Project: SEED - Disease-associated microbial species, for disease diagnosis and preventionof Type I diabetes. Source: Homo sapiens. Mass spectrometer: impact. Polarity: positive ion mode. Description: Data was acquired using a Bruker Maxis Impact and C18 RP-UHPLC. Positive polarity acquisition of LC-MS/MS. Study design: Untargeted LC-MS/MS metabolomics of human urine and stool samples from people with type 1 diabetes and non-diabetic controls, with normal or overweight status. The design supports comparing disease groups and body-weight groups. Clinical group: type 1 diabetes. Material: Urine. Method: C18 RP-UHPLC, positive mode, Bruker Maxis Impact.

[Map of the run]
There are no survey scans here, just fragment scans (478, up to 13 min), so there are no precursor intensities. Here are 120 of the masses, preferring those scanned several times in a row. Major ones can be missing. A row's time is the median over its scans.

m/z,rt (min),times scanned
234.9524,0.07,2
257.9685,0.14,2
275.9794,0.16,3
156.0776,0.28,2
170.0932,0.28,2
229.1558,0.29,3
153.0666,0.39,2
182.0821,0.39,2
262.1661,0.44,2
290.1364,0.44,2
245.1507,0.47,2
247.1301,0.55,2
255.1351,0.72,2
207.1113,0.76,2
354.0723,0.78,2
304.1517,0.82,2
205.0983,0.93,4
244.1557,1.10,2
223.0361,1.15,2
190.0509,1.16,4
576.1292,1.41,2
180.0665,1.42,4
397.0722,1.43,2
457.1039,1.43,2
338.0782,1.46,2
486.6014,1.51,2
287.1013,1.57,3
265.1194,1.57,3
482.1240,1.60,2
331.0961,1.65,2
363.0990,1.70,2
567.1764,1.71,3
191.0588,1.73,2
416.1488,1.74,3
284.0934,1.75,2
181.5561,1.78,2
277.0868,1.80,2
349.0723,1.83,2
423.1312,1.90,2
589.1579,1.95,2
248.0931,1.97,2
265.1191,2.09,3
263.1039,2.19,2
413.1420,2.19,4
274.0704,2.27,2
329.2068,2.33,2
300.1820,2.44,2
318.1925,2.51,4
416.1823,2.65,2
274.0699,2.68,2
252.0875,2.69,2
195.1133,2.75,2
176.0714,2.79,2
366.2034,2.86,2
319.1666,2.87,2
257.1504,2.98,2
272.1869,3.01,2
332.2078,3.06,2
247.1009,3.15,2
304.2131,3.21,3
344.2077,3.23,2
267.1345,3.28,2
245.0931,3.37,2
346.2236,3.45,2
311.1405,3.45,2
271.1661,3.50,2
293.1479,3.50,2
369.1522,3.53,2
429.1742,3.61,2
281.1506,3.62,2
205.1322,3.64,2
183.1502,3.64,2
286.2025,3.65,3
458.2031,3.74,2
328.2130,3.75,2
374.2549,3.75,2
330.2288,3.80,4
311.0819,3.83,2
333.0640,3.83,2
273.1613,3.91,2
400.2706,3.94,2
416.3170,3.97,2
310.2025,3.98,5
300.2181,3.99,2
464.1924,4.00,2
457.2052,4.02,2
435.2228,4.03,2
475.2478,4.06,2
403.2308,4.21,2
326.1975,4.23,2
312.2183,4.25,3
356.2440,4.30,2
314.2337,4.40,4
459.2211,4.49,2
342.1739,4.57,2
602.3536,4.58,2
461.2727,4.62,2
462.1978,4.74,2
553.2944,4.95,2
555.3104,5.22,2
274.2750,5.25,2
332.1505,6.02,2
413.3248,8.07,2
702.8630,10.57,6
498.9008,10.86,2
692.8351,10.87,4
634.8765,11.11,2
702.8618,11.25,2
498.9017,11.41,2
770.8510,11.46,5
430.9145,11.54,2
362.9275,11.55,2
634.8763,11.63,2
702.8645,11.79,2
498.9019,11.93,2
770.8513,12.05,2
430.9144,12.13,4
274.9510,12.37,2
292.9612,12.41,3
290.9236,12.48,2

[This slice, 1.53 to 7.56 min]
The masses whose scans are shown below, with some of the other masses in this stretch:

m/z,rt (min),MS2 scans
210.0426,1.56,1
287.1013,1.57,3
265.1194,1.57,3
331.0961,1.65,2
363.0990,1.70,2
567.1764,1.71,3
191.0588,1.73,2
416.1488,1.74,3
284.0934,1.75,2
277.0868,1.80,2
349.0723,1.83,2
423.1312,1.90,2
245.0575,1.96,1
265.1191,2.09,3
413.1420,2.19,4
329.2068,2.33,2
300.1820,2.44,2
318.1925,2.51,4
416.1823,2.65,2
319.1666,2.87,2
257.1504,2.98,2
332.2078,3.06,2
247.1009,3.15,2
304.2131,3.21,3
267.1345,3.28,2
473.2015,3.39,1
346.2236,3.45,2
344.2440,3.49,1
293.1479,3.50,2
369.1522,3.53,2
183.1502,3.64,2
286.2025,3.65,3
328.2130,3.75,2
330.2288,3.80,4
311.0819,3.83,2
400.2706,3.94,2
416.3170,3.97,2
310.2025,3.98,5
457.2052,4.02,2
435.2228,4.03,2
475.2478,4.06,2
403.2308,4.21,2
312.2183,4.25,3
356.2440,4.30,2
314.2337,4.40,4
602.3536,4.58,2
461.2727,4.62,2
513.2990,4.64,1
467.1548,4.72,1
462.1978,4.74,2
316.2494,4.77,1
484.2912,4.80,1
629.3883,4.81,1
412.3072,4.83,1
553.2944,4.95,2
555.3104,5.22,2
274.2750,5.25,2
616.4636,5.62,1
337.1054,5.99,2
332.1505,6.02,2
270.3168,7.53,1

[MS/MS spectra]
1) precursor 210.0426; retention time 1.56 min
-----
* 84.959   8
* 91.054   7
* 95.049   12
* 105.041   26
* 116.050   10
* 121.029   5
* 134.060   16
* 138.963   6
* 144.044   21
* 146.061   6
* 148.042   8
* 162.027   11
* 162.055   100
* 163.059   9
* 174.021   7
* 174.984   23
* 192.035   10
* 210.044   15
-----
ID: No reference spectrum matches. No formula scored well. Fragments with one fitting formula: 116.050 C8H6N+, 91.054 C7H7+.

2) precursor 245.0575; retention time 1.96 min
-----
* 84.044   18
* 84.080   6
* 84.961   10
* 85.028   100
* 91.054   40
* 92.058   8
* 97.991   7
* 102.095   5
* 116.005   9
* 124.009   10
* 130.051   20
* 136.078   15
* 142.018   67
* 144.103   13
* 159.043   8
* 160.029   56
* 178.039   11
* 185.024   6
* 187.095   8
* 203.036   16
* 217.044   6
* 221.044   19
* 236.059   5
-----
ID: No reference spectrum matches. No formula scored well. Fragments with one fitting formula: 91.054 C7H7+, 85.028 C4H5O2+, 84.044 C4H6NO+.

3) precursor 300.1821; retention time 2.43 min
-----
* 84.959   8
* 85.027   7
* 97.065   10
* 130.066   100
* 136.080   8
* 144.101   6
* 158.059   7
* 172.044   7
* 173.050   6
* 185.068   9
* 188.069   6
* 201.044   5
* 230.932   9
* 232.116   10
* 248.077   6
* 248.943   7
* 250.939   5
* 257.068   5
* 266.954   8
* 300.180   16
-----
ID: Ion formula C15H26NO5+; adduct and structure open. A better scan would help confirm this.

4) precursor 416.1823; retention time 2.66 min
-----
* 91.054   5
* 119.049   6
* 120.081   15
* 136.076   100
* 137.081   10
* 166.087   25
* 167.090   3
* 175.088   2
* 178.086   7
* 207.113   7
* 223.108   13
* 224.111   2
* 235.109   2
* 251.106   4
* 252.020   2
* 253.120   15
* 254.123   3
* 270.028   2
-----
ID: Likely Tyr-Ser-Phe, NC(Cc1ccc(O)cc1)C(=O)NC(CO)C(=O)NC(Cc1ccccc1)C(=O)O or a close isomer (C21H25N3O6, [M+H]+).

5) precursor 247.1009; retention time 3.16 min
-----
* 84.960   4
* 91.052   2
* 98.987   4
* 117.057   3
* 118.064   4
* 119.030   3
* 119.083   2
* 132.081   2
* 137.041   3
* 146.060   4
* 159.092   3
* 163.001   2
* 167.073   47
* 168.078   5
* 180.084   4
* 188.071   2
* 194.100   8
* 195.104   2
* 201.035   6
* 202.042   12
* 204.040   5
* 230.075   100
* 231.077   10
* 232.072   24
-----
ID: [M+H]+ of C14H15ClN2; best candidate, uncertain: Didesmethylchlorpheniramine, NCCC(c1ccc(Cl)cc1)c1ccccn1.
Chance of each structure for C14H15ClN2 [M+H]+: 0.52 Didesmethylchlorpheniramine, NCCC(c1ccc(Cl)cc1)c1ccccn1; 0.48 other

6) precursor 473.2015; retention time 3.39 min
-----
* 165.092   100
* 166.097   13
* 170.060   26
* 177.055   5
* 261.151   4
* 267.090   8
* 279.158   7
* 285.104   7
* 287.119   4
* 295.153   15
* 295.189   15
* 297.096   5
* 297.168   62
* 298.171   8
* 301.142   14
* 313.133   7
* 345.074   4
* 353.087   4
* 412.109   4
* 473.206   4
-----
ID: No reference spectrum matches. No formula scored well. Precursor loses C6H8O6 to 297.168. Fragments with one fitting formula: 165.092 C10H13O2+.

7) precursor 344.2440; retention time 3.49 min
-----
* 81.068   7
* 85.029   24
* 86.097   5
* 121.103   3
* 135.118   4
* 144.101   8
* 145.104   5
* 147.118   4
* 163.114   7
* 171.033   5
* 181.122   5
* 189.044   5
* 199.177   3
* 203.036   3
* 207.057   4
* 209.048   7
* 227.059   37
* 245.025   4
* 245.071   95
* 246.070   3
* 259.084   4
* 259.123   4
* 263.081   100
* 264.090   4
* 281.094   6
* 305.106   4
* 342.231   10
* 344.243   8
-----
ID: Tentative composition C18H34NO5+. A better scan would help confirm this. Much of the strong signal is not assigned to this ion.

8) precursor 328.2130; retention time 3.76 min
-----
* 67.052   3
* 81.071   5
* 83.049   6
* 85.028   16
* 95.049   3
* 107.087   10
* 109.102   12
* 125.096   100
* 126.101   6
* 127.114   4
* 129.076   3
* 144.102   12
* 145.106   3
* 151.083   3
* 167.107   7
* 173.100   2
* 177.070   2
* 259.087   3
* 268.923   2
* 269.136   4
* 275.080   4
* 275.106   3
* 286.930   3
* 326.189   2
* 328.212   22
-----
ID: Tentative composition C17H30NO5+.

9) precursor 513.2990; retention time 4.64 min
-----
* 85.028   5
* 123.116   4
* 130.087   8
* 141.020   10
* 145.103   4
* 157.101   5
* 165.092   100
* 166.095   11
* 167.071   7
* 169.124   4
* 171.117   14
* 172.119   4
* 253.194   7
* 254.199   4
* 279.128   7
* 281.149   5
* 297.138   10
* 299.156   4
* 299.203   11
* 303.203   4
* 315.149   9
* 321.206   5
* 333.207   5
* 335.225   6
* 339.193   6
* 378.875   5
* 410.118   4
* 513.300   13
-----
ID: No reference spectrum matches. No formula scored well. Fragments with one fitting formula: 171.117 C13H15+, 157.101 C12H13+, 130.087 C6H12NO2+, 85.028 C4H5O2+.

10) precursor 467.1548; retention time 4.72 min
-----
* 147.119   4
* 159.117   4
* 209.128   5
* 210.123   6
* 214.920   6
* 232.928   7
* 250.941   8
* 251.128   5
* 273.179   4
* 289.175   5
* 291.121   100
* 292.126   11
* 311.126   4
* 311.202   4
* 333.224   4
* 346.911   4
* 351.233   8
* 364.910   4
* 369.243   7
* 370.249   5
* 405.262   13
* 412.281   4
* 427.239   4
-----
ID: Tentative composition C20H28NaO11+. A better scan would help confirm this.

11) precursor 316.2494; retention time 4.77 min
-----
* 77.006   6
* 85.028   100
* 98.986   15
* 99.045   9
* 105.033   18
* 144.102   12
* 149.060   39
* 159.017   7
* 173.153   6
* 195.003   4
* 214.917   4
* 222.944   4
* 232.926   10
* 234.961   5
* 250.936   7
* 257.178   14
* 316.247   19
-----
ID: Ion formula C17H34NO4+; adduct and structure open. Class: Fatty Acyls. A better scan would help confirm this.

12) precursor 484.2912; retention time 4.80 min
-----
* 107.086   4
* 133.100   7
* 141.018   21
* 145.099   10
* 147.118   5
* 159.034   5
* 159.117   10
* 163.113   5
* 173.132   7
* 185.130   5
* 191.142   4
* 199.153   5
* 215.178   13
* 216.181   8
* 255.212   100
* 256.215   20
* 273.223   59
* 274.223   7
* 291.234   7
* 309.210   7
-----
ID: Likely Androsterone glucuronide, CC12CCC3C(CCC4CC(OC5OC(C(=O)O)C(O)C(O)C5O)CCC43C)C1CCC2=O or a close isomer (C25H38O8, [M+NH4]+). A better scan would help confirm this.

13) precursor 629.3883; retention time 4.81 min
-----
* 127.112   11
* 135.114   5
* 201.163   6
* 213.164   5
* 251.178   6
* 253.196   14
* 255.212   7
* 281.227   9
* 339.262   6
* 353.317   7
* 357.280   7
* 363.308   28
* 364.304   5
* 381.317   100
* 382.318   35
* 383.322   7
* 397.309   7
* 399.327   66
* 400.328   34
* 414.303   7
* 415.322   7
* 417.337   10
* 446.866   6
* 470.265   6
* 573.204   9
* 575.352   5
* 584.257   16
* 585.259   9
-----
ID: Tentative composition C33H57O11+. A better scan would help confirm this.

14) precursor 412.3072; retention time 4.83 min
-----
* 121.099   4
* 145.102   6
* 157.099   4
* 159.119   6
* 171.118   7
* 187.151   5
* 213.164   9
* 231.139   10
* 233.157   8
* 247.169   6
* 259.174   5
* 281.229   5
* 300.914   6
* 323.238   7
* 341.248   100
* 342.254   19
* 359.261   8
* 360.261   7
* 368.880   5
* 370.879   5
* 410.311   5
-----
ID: Likely Norcholic acid, CC(CC(=O)O)C1CCC2C3C(O)CC4CC(O)CCC4(C)C3CC(O)C12C or a close isomer (C23H38O5, [M+NH4]+). A better scan would help confirm this.
Chance of each structure for C23H38O5 [M+NH4]+: 0.48 Norcholic acid, CC(CC(=O)O)C1CCC2C3C(O)CC4CC(O)CCC4(C)C3CC(O)C12C; 0.07 CC(CCC(=O)O)C1CCC2C1C(O)CC1C2C(O)CC2CC(O)CCC21C; 0.05 CC(CCC(=O)O)C1CCC2C3C(O)CC4CC(O)CCC4C3CC(O)C12C; 0.04 Noravicholic acid, CC(CC(=O)O)C1C(O)CC2C3C(O)CC4CC(O)CCC4(C)C3CCC21C; 0.04 CC(CCC(=O)O)C1C(O)CC2C1CCC1C2C(O)CC2CC(O)CCC21C; 0.32 other

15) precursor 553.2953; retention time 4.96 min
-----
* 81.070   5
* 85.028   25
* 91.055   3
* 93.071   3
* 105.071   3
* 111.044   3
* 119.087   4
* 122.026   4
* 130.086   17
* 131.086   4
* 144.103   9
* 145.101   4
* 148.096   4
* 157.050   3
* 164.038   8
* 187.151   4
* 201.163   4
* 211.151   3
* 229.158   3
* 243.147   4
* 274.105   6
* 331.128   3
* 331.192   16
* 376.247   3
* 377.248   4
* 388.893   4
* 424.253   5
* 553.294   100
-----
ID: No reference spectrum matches. No formula scored well. Precursor loses C5H7NO3 to 424.253. Fragments with one fitting formula: 148.096 C6H14NO3+, 145.101 C11H13+, 144.103 C7H14NO2+, 85.028 C4H5O2+, 81.070 C6H9+.

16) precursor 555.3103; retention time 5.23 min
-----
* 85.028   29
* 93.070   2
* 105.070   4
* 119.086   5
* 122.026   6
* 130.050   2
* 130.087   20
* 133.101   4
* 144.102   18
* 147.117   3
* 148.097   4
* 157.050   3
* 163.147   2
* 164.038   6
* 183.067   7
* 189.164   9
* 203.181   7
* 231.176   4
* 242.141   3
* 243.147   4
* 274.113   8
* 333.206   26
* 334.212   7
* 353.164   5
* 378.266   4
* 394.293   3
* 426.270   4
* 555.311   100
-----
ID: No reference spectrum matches. No formula scored well. Fragments with one fitting formula: 144.102 C7H14NO2+, 133.101 C10H13+, 130.087 C6H12NO2+, 119.086 C9H11+, 85.028 C4H5O2+.

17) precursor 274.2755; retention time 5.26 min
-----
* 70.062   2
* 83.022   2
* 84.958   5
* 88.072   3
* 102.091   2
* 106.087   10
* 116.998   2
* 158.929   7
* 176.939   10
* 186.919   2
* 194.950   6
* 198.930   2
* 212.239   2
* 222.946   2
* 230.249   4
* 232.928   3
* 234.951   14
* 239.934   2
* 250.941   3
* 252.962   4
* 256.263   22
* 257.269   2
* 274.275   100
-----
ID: Ion formula C16H36NO2+; adduct and structure open.

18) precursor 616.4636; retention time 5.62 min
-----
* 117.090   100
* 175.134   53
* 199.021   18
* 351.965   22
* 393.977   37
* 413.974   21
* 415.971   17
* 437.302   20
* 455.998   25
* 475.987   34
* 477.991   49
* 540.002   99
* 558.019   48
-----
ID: Ion formula C30H66NO11+; adduct and structure open. Much of the strong signal is not assigned to this ion.

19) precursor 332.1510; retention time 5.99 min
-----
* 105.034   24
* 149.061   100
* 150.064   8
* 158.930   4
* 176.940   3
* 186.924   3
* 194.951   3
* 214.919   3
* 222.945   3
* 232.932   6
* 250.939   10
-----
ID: Likely Diethylene glycol dibenzoate, O=C(OCCOCCOC(=O)c1ccccc1)c1ccccc1 (C18H18O5, [M+NH4]+). Class: Benzene and substituted derivatives.
Chance of each structure for C18H18O5 [M+NH4]+: 0.87 Diethylene glycol dibenzoate, O=C(OCCOCCOC(=O)c1ccccc1)c1ccccc1; 0.04 1-(1-benzoyloxyethoxy)ethyl benzoate, CC(OC(=O)c1ccccc1)OC(C)OC(=O)c1ccccc1; 0.09 other

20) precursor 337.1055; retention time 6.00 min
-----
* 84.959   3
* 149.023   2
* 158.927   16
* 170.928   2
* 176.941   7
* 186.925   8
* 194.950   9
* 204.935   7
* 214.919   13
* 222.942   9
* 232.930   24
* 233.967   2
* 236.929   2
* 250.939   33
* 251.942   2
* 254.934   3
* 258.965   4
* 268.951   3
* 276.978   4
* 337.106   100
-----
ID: Tentative composition C18H18NaO5+. A better scan would help confirm this.

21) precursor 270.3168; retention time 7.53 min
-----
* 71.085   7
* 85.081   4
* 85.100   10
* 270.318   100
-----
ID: Ion formula C18H40N+; adduct and structure open.

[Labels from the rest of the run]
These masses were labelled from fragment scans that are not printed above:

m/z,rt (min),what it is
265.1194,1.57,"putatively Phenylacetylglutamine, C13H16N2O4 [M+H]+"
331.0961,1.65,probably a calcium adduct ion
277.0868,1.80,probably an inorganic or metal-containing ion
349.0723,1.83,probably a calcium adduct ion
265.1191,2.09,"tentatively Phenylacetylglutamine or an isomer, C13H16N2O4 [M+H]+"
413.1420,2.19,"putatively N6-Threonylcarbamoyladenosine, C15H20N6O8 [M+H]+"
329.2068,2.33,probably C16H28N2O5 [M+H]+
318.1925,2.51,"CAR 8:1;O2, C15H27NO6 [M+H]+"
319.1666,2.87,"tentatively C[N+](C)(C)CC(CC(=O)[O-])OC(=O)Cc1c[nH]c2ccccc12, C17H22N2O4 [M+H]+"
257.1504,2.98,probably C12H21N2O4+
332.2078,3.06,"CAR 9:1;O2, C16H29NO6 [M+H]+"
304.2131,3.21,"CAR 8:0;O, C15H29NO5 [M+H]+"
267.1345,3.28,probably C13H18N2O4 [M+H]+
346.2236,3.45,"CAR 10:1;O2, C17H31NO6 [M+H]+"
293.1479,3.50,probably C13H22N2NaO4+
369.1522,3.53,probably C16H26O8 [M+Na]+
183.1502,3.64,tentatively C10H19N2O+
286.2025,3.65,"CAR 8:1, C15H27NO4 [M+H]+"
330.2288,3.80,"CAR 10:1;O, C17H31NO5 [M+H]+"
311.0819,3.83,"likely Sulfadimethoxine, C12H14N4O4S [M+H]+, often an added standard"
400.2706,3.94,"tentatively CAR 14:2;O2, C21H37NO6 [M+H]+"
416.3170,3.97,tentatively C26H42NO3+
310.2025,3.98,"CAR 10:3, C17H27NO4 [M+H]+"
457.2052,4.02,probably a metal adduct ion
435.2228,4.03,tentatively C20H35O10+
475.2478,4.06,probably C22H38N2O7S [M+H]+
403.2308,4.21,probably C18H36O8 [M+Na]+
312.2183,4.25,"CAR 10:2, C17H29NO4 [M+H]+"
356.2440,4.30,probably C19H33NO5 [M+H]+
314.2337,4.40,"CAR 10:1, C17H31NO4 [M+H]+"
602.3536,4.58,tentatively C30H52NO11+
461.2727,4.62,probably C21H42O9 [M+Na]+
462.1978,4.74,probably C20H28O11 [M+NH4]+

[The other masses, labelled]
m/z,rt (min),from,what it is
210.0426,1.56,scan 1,not assigned
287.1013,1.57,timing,probably [M+Na]+ of the molecule that gives 265.1194 (putatively Phenylacetylglutamine)
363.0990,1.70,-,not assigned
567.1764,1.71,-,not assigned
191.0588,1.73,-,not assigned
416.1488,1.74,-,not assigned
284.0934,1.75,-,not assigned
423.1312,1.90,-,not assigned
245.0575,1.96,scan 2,not assigned
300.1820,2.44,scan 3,probably C15H26NO5+
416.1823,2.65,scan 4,"likely Tyr-Ser-Phe or an isomer, C21H25N3O6 [M+H]+"
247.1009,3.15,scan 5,"tentatively Didesmethylchlorpheniramine, C14H15ClN2 [M+H]+"
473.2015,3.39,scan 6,not assigned
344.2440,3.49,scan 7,tentatively C18H34NO5+ (the spectrum may be mixed)
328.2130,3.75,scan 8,tentatively C17H30NO5+
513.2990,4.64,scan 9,not assigned
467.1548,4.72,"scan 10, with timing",probably [M+Na]+ of the molecule that gives 462.1978 (C20H28O11)
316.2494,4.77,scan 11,probably C17H34NO4+
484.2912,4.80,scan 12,"likely Androsterone glucuronide or an isomer, C25H38O8 [M+NH4]+"
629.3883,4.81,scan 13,tentatively C33H57O11+
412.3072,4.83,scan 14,"likely Norcholic acid or an isomer, C23H38O5 [M+NH4]+"
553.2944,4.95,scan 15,not assigned
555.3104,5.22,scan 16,not assigned
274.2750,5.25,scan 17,probably C16H36NO2+
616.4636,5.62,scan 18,probably C30H66NO11+ (the spectrum may be mixed)
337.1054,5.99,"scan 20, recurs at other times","tentatively C18H18NaO5+ (perhaps background, or a peak's tail)"
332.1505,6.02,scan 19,"likely Diethylene glycol dibenzoate, C18H18O5 [M+NH4]+, usually a lab contaminant"
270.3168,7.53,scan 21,probably C18H40N+

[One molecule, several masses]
- At 1.57 min, 2 masses probably come from one molecule, putatively Phenylacetylglutamine (C13H16N2O4): 265.1194 [M+H]+ and 287.1013 [M+Na]+.
- At 4.74 min, 2 masses probably come from one molecule, C20H28O11: 462.1978 [M+NH4]+ and 467.1548 [M+Na]+.